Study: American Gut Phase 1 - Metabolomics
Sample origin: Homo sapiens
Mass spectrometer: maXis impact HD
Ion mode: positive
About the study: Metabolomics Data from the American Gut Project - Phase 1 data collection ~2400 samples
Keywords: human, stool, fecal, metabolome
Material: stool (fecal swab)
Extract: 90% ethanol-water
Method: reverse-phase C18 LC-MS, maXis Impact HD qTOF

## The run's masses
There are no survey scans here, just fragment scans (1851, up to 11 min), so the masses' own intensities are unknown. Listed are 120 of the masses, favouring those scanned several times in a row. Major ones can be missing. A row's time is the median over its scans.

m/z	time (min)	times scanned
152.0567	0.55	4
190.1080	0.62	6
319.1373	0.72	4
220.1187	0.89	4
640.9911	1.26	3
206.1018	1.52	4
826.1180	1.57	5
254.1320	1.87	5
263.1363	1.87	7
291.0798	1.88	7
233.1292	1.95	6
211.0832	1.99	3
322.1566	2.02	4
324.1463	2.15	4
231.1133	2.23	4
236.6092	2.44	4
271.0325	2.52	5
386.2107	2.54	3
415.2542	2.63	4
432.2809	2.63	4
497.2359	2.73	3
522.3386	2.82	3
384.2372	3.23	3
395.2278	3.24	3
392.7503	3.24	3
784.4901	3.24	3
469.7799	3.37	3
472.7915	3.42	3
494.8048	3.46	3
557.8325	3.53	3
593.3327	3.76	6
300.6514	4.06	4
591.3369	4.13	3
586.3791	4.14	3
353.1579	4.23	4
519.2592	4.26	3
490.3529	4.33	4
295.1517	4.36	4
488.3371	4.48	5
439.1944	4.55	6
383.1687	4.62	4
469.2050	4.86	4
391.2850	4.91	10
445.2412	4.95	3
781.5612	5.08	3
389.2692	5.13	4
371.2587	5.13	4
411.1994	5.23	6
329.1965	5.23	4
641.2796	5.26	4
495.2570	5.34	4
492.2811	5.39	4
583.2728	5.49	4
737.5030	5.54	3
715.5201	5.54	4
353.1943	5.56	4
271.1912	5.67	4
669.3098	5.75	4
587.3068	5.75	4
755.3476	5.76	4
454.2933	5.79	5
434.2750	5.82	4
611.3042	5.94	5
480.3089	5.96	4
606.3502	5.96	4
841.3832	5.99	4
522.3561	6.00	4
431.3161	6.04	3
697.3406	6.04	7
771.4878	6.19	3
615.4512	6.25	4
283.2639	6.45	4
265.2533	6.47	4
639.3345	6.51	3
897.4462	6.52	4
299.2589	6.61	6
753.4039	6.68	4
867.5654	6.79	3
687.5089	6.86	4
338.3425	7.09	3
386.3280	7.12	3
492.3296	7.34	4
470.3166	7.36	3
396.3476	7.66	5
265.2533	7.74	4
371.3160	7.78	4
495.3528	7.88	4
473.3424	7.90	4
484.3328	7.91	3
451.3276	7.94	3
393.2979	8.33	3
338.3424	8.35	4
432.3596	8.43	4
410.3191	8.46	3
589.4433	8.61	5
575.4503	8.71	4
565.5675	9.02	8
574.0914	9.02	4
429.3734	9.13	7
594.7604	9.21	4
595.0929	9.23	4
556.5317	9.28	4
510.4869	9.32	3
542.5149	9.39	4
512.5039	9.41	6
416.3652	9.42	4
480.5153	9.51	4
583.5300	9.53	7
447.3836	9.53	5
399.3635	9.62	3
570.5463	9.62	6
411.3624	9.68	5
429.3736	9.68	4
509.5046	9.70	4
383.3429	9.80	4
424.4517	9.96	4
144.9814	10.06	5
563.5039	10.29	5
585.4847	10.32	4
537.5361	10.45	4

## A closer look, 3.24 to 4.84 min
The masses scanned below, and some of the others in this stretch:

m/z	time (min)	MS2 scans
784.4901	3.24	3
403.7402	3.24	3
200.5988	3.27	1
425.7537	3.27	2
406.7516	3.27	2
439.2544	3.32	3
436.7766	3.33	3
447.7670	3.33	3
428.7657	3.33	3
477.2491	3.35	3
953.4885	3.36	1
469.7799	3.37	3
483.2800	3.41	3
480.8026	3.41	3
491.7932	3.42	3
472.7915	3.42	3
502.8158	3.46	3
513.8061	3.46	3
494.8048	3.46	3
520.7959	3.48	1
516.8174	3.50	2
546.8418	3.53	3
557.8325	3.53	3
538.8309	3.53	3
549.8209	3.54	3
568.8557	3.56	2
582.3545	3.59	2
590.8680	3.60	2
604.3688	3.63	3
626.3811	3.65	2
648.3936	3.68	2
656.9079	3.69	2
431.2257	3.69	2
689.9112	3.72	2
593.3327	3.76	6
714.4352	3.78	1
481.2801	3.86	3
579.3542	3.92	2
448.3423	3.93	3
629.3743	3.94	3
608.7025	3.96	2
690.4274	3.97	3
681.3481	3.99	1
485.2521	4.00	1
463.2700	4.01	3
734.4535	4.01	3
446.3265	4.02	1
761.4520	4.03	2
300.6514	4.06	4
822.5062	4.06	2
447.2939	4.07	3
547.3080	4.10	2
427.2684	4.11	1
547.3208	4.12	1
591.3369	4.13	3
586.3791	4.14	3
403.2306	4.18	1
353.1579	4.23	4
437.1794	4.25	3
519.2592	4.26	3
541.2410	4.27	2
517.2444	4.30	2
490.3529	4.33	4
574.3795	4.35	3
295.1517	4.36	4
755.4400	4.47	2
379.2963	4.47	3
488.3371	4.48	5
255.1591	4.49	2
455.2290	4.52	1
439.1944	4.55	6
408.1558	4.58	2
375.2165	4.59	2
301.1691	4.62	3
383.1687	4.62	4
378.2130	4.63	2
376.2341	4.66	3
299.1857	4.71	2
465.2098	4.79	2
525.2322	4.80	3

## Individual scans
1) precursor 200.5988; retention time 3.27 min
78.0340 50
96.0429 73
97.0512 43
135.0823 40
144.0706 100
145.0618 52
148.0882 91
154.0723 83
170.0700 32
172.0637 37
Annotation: No annotation.

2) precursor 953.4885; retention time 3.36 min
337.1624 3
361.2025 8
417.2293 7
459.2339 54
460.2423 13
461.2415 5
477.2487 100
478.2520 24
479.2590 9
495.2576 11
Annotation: Ion formula probably C52H73O16+.
Assigned peaks: 361.2025 C21H29O5+ | 417.2293 C24H33O6+ | 459.2339 C33H31O2+ | 477.2487 C26H37O8+ | 479.2590 C33H35O3+ | 495.2576 C26H39O9+

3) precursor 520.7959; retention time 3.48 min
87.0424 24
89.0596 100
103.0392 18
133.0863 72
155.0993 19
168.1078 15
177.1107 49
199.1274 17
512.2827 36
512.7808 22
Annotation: Small ions: 103.0392 C4H7O3+, 89.0596 C4H9O2+. Often a marker: 89.0596 (polyethylene glycol unit); isomers are possible.

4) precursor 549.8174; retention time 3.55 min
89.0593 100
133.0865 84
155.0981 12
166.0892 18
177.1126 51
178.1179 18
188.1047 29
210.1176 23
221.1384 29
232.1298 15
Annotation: Small ions: 89.0593 C4H9O2+. Often a marker: 89.0593 (polyethylene glycol unit); isomers are possible.

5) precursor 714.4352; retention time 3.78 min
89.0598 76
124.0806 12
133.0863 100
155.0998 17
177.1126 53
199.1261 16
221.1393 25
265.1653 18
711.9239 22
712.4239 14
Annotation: Small ions: 89.0598 C4H9O2+. Often a marker: 89.0598 (polyethylene glycol unit); isomers are possible.

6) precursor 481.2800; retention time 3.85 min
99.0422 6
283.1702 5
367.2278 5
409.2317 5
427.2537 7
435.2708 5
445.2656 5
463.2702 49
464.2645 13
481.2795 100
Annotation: Ion formula probably C26H41O8+. This ion alone may not settle the call.
Assigned peaks: 367.2278 C24H31O3+ | 463.2702 C26H39O7+ (H2O lost) | 481.2795 C26H41O8+ precursor

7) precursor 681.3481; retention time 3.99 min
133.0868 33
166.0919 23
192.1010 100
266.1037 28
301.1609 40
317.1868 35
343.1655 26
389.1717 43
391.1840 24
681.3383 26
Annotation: Ion formula probably C34H50N4NaO9+. This ion alone may not settle the call.
Assigned peaks: 192.1010 C9H12N4O+• | 266.1037 C13H16NO5+

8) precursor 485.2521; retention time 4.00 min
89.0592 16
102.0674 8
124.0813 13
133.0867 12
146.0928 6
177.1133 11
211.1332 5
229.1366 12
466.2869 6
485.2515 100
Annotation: Ion formula probably C26H38NaO7+. This ion alone may not settle the call.

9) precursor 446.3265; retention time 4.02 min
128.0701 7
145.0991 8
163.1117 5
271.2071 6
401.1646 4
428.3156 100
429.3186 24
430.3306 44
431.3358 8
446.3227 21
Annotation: The ion is C27H44NO4+. A better scan would help confirm this.
Assigned peaks: 128.0701 C6H10NO2+ | 163.1117 C11H15O+ | 271.2071 C19H27O+ | 428.3156 C27H42NO3+ (H2O lost)

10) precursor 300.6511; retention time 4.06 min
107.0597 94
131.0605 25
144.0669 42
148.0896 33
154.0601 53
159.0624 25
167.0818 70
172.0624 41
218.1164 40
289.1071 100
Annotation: Not annotated.

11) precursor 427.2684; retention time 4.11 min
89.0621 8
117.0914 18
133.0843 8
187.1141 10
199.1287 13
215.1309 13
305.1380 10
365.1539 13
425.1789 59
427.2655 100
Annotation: Small ions: 117.0914 C6H13O2+.

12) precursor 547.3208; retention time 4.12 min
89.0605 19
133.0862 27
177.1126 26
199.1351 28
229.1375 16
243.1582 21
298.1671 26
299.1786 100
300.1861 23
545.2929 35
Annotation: Small ions: 89.0605 C4H9O2+. Often a marker: 89.0605 (polyethylene glycol unit); isomers are possible.

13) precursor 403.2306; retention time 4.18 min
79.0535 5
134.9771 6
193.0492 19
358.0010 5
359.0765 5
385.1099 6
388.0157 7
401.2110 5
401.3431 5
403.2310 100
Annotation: Ion formula probably C24H35O3S+. A better scan would help confirm this.

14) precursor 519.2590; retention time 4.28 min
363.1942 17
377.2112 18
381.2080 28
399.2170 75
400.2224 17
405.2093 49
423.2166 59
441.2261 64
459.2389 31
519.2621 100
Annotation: Ion C28H39O9+, likely [M+H]+ of C28H38O9; structure open.
Assigned peaks: 377.2112 C25H29O3+ | 381.2080 C24H29O4+ | 399.2170 C24H31O5+ | 423.2166 C26H31O5+ | 441.2261 C26H33O6+ (C2H6O3 lost) | 459.2389 C26H35O7+ (C2H4O2 lost) | 519.2621 C28H39O9+ precursor

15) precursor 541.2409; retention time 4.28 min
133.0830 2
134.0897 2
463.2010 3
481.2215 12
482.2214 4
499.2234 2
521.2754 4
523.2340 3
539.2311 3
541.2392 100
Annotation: Comes out with scan 14, and together they fit one molecule, C28H38O9, as [M+H]+ there and [M+Na]+ here. So this ion is probably C28H38NaO9+.

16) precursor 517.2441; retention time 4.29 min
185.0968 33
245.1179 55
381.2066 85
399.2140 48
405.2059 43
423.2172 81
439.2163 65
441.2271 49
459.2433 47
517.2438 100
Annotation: Ion formula probably C28H37O9+.
Assigned peaks: 185.0968 C13H13O+ | 245.1179 C15H17O3+ | 381.2066 C24H29O4+ | 405.2059 C26H29O4+ | 423.2172 C26H31O5+ (C2H6O4 lost) | 441.2271 C26H33O6+ (C2H4O3 lost) | 517.2438 C28H37O9+ precursor
Chance of each structure for C28H36O9 [M+H]+: 0.19 CC(=O)OC1CC(O)C23COC(O)C1(C)C2CC(O)C1(C)C2C(=O)CC(c4ccoc4)C2(C)CC(=O)C13 | 0.03 CC12CCC3C(CCC4(O)CC(OC(=O)CCC(=O)O)CCC34C=O)C1(O)CCC2c1ccc(=O)oc1 | 0.78 none of these

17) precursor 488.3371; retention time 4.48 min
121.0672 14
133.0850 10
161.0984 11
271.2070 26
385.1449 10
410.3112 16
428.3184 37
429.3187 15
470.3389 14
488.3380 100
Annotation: Ion formula probably C29H46NO5+.

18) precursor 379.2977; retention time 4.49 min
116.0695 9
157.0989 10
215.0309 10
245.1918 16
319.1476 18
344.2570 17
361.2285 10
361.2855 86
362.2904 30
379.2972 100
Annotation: Ion C22H39N2O3+, likely [M+H]+ of C22H38N2O3; structure open. A better scan would help confirm this.
Assigned peaks: 344.2570 C22H34NO2+ (H2O + NH3 lost) | 361.2855 C22H37N2O2+ (H2O lost) | 379.2972 C22H39N2O3+ precursor

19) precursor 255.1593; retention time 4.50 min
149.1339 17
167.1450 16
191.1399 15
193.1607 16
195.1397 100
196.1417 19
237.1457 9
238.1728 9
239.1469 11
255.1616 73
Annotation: Not annotated.

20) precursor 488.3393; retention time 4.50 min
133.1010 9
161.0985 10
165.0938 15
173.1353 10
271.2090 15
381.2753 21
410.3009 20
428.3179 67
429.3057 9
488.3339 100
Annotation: Losses from the precursor: C2H4O2 to 428.3179.

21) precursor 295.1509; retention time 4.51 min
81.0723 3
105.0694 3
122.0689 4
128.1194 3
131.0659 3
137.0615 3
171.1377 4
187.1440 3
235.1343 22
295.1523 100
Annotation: Ion formula probably C14H24NaO5+. A better scan would help confirm this.

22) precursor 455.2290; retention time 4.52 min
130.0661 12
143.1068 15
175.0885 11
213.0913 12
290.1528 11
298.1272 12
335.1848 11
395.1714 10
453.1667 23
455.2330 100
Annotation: Small ions: 143.1068 C8H15O2+.

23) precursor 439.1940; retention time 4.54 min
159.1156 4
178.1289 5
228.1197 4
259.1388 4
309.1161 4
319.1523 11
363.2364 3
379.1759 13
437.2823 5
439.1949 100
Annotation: Ion formula probably C20H32NaO9+.

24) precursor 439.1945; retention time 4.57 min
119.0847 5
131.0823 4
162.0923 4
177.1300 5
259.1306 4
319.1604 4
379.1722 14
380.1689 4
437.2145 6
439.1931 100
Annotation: Ion formula probably C20H32NaO9+. A better scan would help confirm this.

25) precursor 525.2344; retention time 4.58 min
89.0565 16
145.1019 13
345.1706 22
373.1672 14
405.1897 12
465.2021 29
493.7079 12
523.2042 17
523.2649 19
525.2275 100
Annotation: Losses from the precursor: C6H12O6 to 345.1706. Small ions: 145.1019 C11H13+.

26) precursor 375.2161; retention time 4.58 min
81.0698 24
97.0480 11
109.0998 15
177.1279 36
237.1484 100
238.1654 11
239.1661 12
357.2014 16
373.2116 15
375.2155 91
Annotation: Ion formula probably C22H31O5+. A better scan would help confirm this.
Assigned peaks: 81.0698 C6H9+ | 177.1279 C12H17O+ | 237.1484 C14H21O3+ | 375.2155 C22H31O5+ precursor

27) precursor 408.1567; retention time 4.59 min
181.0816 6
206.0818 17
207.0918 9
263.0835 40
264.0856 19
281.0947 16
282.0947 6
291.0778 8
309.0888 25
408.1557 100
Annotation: Ion C22H22N3O5+, likely [M+H]+ of C22H21N3O5; structure open. A better scan would help confirm this.
Assigned peaks: 181.0816 C5H13N2O5+ | 206.0818 C11H12NO3+ | 207.0918 C14H11N2+ | 281.0947 C19H11N3+• | 291.0778 C17H11N2O3+ | 309.0888 C20H11N3O+• | 408.1557 C22H22N3O5+ precursor
Chance of each structure for C22H21N3O5 [M+H]+: 0.15 CC(C)C(NC(=O)c1cc2c([nH]c3ccccc32)c(-c2ccc(CO)o2)n1)C(=O)O (in silico) | 0.85 none of these

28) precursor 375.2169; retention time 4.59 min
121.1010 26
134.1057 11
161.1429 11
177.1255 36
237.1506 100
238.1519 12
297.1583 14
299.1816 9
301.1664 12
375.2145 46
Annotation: Ion formula probably C22H31O5+. A better scan would help confirm this.

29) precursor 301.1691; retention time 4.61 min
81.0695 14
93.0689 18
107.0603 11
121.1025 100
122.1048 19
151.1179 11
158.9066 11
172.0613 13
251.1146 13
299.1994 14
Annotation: Small ions: 107.0603 C6H7N2+, 81.0695 C6H9+.

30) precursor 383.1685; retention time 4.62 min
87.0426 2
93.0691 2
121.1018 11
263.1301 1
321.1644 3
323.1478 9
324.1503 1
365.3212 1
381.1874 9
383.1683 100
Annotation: Ion formula probably C17H28NaO8+. A better scan would help confirm this.

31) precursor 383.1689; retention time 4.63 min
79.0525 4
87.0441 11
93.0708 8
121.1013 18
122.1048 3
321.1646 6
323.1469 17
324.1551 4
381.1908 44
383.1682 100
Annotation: Ion C17H28NaO8+, likely [M+Na]+ of C17H28O8; structure open. Likely class: Carboxylic acids and derivatives.
Assigned peaks: 87.0441 C4H7O2+ | 93.0708 C7H9+ | 121.1013 C9H13+ | 323.1469 C15H24NaO6+ (C2H4O2 lost) | 383.1682 C17H28NaO8+ precursor
Chance of each structure for C17H28O8 [M+Na]+: 0.25 4,6,8-triacetyloxynonan-2-yl acetate, CC(=O)OC(C)CC(CC(CC(C)OC(C)=O)OC(C)=O)OC(C)=O | 0.23 [5-acetyloxy-3,3-bis(2-acetyloxyethyl)pentyl] acetate, CC(=O)OCCC(CCOC(C)=O)(CCOC(C)=O)CCOC(C)=O | 0.08 [(2R,3R,4R,5S)-3,4,5-triacetyloxynonan-2-yl] acetate, CCCCC(OC(C)=O)C(OC(C)=O)C(OC(C)=O)C(C)OC(C)=O | 0.44 none of these

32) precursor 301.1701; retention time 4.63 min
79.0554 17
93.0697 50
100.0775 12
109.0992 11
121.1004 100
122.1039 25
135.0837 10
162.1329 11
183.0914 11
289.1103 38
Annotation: Small ions: 93.0697 C7H9+.

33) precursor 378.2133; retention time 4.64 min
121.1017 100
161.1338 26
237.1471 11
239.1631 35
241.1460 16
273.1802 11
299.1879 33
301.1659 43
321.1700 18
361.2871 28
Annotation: Elutes with scan 31, and together they fit one molecule, C17H28O8, as [M+Na]+ there and [M+NH4]+ here. So this ion is probably C17H32NO8+.
Assigned peaks: 121.1017 C9H13+ | 241.1460 C16H19NO+• | 301.1659 C15H25O6+ (C2H7NO2 lost)

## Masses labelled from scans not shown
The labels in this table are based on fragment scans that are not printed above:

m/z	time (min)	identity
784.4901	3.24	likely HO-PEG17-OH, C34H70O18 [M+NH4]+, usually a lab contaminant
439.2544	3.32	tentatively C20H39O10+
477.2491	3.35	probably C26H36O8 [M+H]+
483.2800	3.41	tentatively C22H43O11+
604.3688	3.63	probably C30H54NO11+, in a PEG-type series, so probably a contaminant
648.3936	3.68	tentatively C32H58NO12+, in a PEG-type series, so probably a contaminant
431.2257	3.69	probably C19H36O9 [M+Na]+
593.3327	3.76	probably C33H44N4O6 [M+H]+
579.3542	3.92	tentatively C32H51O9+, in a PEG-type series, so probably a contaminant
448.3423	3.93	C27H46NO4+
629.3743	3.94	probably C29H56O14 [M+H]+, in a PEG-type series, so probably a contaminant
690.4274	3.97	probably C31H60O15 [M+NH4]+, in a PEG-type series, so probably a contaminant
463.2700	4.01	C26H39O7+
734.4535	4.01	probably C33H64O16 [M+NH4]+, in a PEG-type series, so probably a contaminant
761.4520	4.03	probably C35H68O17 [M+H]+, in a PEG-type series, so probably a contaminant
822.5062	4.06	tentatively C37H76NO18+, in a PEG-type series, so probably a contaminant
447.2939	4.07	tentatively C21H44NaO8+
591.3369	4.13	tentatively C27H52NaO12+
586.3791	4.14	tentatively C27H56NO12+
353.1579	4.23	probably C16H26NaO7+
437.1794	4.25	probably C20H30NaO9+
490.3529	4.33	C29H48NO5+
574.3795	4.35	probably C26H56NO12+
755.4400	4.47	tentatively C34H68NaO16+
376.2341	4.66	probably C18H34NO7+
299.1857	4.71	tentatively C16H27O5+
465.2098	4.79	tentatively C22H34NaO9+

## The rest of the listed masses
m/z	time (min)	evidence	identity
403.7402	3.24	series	likely an ethoxylated polymer, in a series 44.026 Da apart in neutral mass
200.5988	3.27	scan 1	unknown
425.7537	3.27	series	likely an ethoxylated polymer, in a series 44.026 Da apart in neutral mass
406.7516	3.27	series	likely an ethoxylated polymer, in a series 44.026 Da apart in neutral mass
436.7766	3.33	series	likely an ethoxylated polymer, in a series 44.026 Da apart in neutral mass
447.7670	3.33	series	likely an ethoxylated polymer, in a series 44.026 Da apart in neutral mass
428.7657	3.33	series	likely an ethoxylated polymer, in a series 44.026 Da apart in neutral mass
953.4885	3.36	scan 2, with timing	probably [2M+H]+ of the molecule that gives 477.2491 (C26H36O8)
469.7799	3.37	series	likely an ethoxylated polymer, in a series 44.026 Da apart in neutral mass
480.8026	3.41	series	likely an ethoxylated polymer, in a series 44.026 Da apart in neutral mass
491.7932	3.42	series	likely an ethoxylated polymer, in a series 44.026 Da apart in neutral mass
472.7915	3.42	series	likely an ethoxylated polymer, in a series 44.026 Da apart in neutral mass
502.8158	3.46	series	likely an ethoxylated polymer, in a series 44.026 Da apart in neutral mass
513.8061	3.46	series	likely an ethoxylated polymer, in a series 44.026 Da apart in neutral mass
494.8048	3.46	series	likely an ethoxylated polymer, in a series 44.026 Da apart in neutral mass
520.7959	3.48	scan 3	unknown
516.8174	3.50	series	likely an ethoxylated polymer, in a series 44.026 Da apart in neutral mass
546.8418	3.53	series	likely an ethoxylated polymer, in a series 44.026 Da apart in neutral mass
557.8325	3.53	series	likely an ethoxylated polymer, in a series 44.026 Da apart in neutral mass
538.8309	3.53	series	likely an ethoxylated polymer, in a series 44.026 Da apart in neutral mass
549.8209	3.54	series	likely an ethoxylated polymer, in a series 44.026 Da apart in neutral mass
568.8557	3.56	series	likely an ethoxylated polymer, in a series 44.026 Da apart in neutral mass
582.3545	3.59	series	likely an ethoxylated polymer, in a series 44.026 Da apart in neutral mass
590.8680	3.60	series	likely an ethoxylated polymer, in a series 44.026 Da apart in neutral mass
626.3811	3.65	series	likely an ethoxylated polymer, in a series 44.026 Da apart in neutral mass
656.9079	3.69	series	likely an ethoxylated polymer, in a series 44.026 Da apart in neutral mass
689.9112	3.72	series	likely an ethoxylated polymer, in a series 44.026 Da apart in neutral mass
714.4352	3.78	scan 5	unknown
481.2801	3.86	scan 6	tentatively C26H41O8+
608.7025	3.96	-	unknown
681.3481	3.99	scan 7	tentatively C34H50N4NaO9+
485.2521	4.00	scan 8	tentatively C26H38NaO7+
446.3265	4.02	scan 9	probably C27H44NO4+
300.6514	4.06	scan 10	unknown
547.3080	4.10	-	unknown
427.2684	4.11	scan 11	unknown
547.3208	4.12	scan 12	unknown
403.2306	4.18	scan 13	tentatively C24H35O3S+
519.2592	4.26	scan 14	probably C28H38O9 [M+H]+
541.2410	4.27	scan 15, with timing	probably [M+Na]+ of the molecule that gives 519.2592 (C28H38O9)
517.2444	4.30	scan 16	tentatively C28H37O9+
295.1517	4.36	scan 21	tentatively C14H24NaO5+
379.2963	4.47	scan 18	probably C22H38N2O3 [M+H]+
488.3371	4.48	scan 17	tentatively C29H46NO5+
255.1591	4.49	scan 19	unknown
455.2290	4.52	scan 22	unknown
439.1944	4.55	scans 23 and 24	tentatively C20H32NaO9+
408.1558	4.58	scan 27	probably C22H21N3O5 [M+H]+
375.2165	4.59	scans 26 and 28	tentatively C22H31O5+
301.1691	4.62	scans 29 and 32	unknown
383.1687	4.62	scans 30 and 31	probably C17H28O8 [M+Na]+
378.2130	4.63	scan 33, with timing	probably [M+NH4]+ of the molecule that gives 383.1687 (C17H28O8)
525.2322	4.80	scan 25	unknown

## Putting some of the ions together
- At 3.35 min, 2 masses probably come from one molecule, C26H36O8: 477.2491 [M+H]+ and 953.4885 [2M+H]+.
- At 4.26 min, 2 masses probably come from one molecule, C28H38O9: 519.2592 [M+H]+ and 541.2410 [M+Na]+.
- At 4.62 min, 2 masses probably come from one molecule, C17H28O8: 383.1687 [M+Na]+ and 378.2130 [M+NH4]+.